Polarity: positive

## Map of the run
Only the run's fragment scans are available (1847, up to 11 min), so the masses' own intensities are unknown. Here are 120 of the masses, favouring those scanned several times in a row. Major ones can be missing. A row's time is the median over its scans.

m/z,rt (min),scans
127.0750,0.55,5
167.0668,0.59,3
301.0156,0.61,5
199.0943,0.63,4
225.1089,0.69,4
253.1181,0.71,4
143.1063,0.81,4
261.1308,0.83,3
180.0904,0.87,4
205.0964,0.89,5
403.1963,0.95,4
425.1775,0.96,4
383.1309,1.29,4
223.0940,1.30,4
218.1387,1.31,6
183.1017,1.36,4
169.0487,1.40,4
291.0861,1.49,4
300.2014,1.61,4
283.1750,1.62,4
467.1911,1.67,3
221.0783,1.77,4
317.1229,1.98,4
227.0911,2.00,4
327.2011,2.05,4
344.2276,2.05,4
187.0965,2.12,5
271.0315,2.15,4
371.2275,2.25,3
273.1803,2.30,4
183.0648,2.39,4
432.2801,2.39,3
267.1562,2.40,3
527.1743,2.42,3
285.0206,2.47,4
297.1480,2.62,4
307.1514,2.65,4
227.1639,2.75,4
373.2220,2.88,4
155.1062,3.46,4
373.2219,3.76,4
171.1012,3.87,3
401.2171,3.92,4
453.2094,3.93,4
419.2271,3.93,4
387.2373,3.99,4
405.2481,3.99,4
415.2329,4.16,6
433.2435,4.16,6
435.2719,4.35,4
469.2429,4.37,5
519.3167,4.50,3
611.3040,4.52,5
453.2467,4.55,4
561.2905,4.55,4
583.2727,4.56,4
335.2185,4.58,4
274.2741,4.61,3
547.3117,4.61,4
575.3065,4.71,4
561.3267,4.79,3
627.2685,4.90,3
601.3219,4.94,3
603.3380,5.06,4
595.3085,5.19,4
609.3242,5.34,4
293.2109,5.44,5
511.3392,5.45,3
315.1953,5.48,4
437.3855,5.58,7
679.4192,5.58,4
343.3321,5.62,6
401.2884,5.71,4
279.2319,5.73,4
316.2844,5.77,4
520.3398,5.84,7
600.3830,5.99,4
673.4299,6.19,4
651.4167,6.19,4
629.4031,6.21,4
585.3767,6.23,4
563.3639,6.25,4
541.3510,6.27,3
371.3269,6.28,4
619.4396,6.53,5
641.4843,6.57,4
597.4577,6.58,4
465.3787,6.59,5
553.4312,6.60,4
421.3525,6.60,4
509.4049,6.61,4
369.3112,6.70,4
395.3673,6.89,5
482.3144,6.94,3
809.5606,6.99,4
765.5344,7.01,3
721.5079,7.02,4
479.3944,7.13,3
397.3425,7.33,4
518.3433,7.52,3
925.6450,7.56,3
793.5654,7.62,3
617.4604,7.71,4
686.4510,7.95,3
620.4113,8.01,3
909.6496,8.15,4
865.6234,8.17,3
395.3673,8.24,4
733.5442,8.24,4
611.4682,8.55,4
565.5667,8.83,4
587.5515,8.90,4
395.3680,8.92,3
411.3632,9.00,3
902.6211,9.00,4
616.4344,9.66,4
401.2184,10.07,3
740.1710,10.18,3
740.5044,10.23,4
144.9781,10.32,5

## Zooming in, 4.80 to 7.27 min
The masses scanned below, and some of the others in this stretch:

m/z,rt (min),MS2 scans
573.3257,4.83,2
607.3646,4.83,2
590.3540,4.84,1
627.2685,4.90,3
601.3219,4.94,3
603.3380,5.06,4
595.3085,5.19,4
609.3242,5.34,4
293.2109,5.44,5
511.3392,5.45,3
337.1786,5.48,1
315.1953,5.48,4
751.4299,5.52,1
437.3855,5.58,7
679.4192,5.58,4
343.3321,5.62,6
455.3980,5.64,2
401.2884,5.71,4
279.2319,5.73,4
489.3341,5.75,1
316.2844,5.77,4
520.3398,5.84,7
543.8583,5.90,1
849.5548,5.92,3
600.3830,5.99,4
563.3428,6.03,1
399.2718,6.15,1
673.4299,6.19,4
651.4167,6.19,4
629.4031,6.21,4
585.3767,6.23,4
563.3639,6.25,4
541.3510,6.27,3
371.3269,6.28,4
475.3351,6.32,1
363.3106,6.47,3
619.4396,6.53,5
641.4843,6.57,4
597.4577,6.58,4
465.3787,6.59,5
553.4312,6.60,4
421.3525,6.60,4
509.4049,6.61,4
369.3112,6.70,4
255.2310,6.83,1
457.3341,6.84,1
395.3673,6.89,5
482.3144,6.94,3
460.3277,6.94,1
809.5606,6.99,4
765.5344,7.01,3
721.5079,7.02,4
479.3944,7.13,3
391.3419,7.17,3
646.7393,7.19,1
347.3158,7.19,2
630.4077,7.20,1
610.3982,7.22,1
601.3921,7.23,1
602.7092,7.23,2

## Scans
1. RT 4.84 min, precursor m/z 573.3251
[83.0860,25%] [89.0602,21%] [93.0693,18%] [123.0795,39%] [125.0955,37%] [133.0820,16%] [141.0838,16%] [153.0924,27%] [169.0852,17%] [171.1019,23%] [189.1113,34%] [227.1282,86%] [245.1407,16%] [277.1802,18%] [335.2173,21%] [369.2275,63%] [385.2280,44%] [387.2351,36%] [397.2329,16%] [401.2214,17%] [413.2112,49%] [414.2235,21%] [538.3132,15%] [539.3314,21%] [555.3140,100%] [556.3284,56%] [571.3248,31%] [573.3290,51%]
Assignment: Best ion formula, uncertain: C29H49O11+. This ion alone may not settle the call.
Annotated peaks:
  555.3140 = C29H47O10+ (loss of H2O)
  538.3132 = C29H46O9+•
  414.2235 = C21H34O8+•
  369.2275 = C20H33O6+
  277.1802 = C17H25O3+
  227.1282 = C12H19O4+
  189.1113 = C9H17O4+
  171.1019 = C9H15O3+
  169.0852 = C9H13O3+
  125.0955 = C8H13O+
  123.0795 = C8H11O+
  93.0693 = C7H9+
  89.0602 = C4H9O2+
  83.0860 = C6H11+

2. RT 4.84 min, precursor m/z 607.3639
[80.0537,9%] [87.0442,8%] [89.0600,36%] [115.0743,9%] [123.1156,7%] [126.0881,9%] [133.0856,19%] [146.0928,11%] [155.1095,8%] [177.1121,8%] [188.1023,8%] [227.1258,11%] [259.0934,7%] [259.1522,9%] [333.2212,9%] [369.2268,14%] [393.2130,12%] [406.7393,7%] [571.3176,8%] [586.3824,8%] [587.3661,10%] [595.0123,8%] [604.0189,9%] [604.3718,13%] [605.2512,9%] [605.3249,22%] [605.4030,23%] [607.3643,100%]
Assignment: Best ion formula, uncertain: C28H56NaO12+. This ion alone may not settle the call.

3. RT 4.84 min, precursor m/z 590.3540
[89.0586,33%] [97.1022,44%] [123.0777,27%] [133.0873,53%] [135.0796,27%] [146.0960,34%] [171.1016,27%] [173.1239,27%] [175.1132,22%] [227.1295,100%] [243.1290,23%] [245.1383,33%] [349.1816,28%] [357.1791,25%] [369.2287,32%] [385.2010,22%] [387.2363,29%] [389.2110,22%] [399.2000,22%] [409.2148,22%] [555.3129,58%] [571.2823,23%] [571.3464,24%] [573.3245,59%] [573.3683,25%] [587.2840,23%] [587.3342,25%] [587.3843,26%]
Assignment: Ion formula C29H52NO11+; adduct and structure open. This scan alone may not settle the call.

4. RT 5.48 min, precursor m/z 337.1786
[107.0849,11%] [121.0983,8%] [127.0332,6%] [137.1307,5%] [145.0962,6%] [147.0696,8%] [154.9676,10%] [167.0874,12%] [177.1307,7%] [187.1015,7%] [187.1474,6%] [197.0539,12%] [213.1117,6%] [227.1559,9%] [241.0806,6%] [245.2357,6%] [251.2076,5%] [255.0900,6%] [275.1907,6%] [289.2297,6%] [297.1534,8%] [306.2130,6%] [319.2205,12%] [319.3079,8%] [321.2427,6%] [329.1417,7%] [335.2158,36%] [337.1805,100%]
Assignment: By mass alone: 145.0962 C6H13N2O2+, 107.0849 C8H11+. Formula: undetermined. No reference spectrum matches.

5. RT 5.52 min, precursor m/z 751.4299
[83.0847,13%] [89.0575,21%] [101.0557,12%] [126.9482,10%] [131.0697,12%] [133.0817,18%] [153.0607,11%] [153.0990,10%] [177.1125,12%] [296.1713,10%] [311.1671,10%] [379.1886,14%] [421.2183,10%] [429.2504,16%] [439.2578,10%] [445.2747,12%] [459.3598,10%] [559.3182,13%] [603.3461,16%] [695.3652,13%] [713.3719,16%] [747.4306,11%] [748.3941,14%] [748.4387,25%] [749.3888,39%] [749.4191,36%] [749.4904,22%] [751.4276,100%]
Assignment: Neutral losses: C4H8 to 695.3652. By mass alone: 131.0697 C6H11O3+, 83.0847 C6H11+. Formula: undetermined. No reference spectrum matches.

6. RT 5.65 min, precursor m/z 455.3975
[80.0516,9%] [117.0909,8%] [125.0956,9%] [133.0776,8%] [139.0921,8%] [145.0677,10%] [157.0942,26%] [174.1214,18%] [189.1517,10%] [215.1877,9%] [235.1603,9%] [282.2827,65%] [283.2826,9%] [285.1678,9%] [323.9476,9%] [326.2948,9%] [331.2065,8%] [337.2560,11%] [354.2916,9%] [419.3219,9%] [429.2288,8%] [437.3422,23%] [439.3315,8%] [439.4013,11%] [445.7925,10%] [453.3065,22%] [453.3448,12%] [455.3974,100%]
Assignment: By mass alone: 125.0956 C8H13O+, 117.0909 C6H13O2+. Formula: undetermined. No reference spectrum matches.

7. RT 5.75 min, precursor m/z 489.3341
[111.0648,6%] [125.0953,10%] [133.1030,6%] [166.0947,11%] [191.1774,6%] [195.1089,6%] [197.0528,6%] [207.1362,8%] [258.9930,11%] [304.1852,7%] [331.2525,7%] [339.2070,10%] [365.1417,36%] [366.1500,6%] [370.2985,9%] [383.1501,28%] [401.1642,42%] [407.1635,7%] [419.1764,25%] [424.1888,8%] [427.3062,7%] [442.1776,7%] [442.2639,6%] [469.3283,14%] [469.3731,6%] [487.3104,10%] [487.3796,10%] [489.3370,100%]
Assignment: Neutral losses: HF to 469.3283. Formula: undetermined. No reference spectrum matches.

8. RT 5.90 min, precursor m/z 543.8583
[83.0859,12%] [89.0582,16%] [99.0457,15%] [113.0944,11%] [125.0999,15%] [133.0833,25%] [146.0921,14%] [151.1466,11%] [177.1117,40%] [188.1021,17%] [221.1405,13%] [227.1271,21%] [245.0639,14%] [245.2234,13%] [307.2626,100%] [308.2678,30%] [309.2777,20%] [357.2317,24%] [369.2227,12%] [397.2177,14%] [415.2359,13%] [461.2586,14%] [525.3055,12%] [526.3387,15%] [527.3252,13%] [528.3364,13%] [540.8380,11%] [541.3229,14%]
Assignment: By mass alone: 146.0921 C5H12N3O2+, 83.0859 C6H11+. Formula: undetermined. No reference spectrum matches.

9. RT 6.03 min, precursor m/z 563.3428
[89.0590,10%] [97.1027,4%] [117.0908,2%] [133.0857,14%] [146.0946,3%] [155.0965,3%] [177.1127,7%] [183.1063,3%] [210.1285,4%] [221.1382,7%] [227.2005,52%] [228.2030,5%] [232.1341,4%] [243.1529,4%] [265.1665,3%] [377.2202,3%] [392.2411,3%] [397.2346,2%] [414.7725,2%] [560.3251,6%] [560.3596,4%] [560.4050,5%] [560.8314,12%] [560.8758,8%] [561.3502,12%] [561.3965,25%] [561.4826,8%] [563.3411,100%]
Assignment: Best ion formula, uncertain: C28H51O11+.
Annotated peaks:
  563.3411 = precursor
  227.2005 = C14H27O2+
  221.1382 = C10H21O5+
  133.0857 = C6H13O3+
  117.0908 = C6H13O2+
  89.0590 = C4H9O2+

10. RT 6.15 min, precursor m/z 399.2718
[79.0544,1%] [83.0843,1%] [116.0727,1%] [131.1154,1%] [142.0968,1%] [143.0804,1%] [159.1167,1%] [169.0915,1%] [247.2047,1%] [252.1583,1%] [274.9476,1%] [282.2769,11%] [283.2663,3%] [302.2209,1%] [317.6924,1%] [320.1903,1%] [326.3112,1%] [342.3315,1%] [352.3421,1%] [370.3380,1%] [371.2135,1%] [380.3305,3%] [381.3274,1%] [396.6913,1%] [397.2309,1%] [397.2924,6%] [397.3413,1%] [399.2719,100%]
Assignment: By mass alone: 159.1167 C12H15+, 142.0968 C6H12N3O+, 79.0544 C6H7+. Formula: undetermined. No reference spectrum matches.

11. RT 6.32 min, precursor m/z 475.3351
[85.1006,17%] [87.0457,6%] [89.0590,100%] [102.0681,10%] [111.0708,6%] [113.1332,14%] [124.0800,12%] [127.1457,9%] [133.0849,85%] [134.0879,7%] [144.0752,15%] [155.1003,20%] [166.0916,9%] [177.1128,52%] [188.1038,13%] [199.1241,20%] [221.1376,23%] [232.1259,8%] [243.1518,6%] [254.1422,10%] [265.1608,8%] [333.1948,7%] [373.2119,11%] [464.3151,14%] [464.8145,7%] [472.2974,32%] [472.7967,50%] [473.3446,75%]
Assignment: By mass alone: 89.0590 C4H9O2+, 85.1006 C6H13+. Possible markers: 89.0590 (polyethylene glycol unit). Formula: undetermined. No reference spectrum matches.

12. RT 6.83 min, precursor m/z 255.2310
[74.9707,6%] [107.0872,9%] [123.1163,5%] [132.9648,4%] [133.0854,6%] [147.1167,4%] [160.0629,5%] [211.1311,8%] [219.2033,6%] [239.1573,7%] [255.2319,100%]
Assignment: Best ion formula, uncertain: C16H31O2+. This scan alone may not settle the call.

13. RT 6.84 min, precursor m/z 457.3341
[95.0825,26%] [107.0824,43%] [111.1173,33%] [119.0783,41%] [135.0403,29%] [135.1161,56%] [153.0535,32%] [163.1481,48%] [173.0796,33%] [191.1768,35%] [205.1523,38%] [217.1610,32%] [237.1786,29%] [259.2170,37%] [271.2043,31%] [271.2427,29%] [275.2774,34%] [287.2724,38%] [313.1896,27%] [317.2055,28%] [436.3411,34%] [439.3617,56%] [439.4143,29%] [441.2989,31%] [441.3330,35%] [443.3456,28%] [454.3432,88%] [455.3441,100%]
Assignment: By mass alone: 163.1481 C12H19+, 135.1161 C10H15+. Formula: undetermined. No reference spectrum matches.

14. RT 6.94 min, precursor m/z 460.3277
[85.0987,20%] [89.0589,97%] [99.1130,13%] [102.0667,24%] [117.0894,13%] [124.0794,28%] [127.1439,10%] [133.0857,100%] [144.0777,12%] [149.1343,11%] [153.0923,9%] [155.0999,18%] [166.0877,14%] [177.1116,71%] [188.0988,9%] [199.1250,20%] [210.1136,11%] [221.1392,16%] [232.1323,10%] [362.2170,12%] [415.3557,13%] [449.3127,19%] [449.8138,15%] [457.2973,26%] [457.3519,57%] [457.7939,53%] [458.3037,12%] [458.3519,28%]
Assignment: By mass alone: 133.0857 C6H13O3+, 89.0589 C4H9O2+. Possible markers: 133.0857 (polyethylene glycol unit), 89.0589 (polyethylene glycol unit). Formula: undetermined. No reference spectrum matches.

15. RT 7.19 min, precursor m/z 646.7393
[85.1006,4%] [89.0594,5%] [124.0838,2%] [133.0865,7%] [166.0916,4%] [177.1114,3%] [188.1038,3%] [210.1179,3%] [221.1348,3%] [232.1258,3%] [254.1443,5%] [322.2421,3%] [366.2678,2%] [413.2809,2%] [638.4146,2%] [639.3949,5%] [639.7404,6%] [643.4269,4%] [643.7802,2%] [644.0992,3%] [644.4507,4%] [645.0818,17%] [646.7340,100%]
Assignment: By mass alone: 89.0594 C4H9O2+, 85.1006 C6H13+. Possible markers: 89.0594 (polyethylene glycol unit). Formula: undetermined. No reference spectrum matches.

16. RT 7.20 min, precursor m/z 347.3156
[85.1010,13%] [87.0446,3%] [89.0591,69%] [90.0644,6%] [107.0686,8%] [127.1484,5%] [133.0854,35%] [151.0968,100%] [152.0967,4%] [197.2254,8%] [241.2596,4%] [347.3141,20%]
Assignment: Likely 2-[2-(2-tetradecoxyethoxy)ethoxy]ethanol, CCCCCCCCCCCCCCOCCOCCOCCO or a close isomer (C20H42O4, [M+H]+). Likely class: Organooxygen compounds.
Annotated peaks:
  347.3141 = precursor
  197.2254 = C14H29+
  151.0968 = C6H15O4+
  127.1484 = C9H19+
  85.1010 = C6H13+

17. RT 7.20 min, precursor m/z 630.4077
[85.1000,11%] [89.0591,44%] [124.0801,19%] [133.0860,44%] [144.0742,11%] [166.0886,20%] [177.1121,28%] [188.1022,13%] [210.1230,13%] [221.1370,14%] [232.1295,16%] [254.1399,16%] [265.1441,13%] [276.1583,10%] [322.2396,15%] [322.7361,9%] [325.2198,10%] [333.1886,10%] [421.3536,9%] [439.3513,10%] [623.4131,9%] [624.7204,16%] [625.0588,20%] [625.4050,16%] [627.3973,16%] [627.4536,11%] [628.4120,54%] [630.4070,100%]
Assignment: By mass alone: 133.0860 C6H13O3+, 89.0591 C4H9O2+. Possible markers: 133.0860 (polyethylene glycol unit), 89.0591 (polyethylene glycol unit). Formula: undetermined. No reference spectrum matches.

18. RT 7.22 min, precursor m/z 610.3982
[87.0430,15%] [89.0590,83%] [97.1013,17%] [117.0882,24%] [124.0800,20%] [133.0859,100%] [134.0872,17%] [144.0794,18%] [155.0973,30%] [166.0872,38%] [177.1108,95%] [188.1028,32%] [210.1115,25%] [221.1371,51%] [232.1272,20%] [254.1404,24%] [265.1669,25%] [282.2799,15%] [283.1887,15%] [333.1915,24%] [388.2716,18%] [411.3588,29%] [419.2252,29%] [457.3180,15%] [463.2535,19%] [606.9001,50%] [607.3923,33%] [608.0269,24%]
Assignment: By mass alone: 133.0859 C6H13O3+, 97.1013 C7H13+, 89.0590 C4H9O2+. Possible markers: 133.0859 (polyethylene glycol unit), 89.0590 (polyethylene glycol unit). Formula: undetermined. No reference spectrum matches.

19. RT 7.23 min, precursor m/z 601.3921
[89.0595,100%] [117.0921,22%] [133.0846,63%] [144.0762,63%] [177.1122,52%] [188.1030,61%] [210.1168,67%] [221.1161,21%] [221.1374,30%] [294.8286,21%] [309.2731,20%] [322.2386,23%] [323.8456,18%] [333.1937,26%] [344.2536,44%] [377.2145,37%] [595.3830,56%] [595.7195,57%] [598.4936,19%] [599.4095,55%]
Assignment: By mass alone: 144.0762 C5H10N3O2+, 89.0595 C4H9O2+. Possible markers: 89.0595 (polyethylene glycol unit). Formula: undetermined. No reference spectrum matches.

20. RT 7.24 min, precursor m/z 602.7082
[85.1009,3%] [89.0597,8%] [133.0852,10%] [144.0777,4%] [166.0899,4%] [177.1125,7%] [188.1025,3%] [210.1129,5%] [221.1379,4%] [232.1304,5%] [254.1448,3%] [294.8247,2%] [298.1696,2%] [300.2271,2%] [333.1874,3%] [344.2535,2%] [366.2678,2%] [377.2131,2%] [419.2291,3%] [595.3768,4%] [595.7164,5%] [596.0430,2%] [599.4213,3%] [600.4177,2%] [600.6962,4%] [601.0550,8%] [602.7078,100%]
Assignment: By mass alone: 89.0597 C4H9O2+, 85.1009 C6H13+. Possible markers: 89.0597 (polyethylene glycol unit). Formula: undetermined. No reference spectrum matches.

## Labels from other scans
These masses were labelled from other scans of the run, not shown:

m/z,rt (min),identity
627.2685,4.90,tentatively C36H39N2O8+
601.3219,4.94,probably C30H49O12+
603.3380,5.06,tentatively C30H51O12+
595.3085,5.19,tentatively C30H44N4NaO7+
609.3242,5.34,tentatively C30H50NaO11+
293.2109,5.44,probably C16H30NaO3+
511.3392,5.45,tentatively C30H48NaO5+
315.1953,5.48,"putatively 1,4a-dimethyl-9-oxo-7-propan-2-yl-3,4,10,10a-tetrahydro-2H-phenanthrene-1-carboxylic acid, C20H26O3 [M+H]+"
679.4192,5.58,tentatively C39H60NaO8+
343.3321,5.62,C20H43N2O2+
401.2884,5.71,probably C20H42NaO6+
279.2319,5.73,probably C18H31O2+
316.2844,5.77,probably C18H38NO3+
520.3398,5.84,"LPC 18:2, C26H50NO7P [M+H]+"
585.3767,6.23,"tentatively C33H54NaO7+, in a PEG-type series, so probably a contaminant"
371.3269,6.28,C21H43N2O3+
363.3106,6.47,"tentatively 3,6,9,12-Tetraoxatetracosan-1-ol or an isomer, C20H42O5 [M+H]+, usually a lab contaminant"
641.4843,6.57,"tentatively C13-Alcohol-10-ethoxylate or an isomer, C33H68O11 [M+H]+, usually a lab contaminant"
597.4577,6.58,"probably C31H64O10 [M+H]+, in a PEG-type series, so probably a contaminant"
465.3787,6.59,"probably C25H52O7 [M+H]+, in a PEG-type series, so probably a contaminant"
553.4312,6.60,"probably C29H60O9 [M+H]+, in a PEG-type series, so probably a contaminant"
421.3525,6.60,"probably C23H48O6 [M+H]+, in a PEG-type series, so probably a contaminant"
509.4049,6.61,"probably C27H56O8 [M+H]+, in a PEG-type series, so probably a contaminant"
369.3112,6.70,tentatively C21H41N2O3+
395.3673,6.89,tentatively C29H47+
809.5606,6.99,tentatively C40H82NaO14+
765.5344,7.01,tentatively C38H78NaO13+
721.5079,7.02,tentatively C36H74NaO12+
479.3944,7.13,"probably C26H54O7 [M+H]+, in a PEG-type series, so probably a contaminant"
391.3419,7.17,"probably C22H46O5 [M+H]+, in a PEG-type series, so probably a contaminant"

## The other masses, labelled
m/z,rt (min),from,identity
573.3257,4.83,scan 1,tentatively C29H49O11+
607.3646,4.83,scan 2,tentatively C28H56NaO12+
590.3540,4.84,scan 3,probably C29H52NO11+
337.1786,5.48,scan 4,unlabelled
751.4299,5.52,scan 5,unlabelled
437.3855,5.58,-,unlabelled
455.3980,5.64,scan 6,unlabelled
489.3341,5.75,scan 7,unlabelled
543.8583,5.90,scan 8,unlabelled
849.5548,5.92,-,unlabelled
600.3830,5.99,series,"likely an ethoxylated polymer, in a series 44.026 Da apart in neutral mass"
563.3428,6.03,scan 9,"tentatively C28H51O11+, in a PEG-type series, so probably a contaminant"
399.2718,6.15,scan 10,unlabelled
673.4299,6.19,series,"likely an ethoxylated polymer, in a series 44.026 Da apart in neutral mass"
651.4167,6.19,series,"likely an ethoxylated polymer, in a series 44.026 Da apart in neutral mass"
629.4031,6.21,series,"likely an ethoxylated polymer, in a series 44.026 Da apart in neutral mass"
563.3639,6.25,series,"likely an ethoxylated polymer, in a series 44.026 Da apart in neutral mass"
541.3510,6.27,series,"likely an ethoxylated polymer, in a series 44.026 Da apart in neutral mass"
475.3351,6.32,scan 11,unlabelled
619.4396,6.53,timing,"probably [M+Na]+ of the molecule that gives 597.4577 (C31H64O10), in a PEG-type series, so probably a contaminant"
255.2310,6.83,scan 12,tentatively C16H31O2+
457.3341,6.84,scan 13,unlabelled
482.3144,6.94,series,"likely an ethoxylated polymer, in a series 44.026 Da apart in neutral mass"
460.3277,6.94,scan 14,unlabelled
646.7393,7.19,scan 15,unlabelled
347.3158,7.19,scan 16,"likely 2-[2-(2-tetradecoxyethoxy)ethoxy]ethanol or an isomer, C20H42O4 [M+H]+, usually a lab contaminant"
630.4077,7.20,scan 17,unlabelled
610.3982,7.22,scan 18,unlabelled
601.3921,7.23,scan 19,unlabelled
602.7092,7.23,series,"likely an ethoxylated polymer, in a series 44.026 Da apart in neutral mass"

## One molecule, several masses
- At 6.58 min, 2 masses probably come from one molecule, C31H64O10, in a PEG-type series, so probably a contaminant: 597.4577 [M+H]+ and 619.4396 [M+Na]+.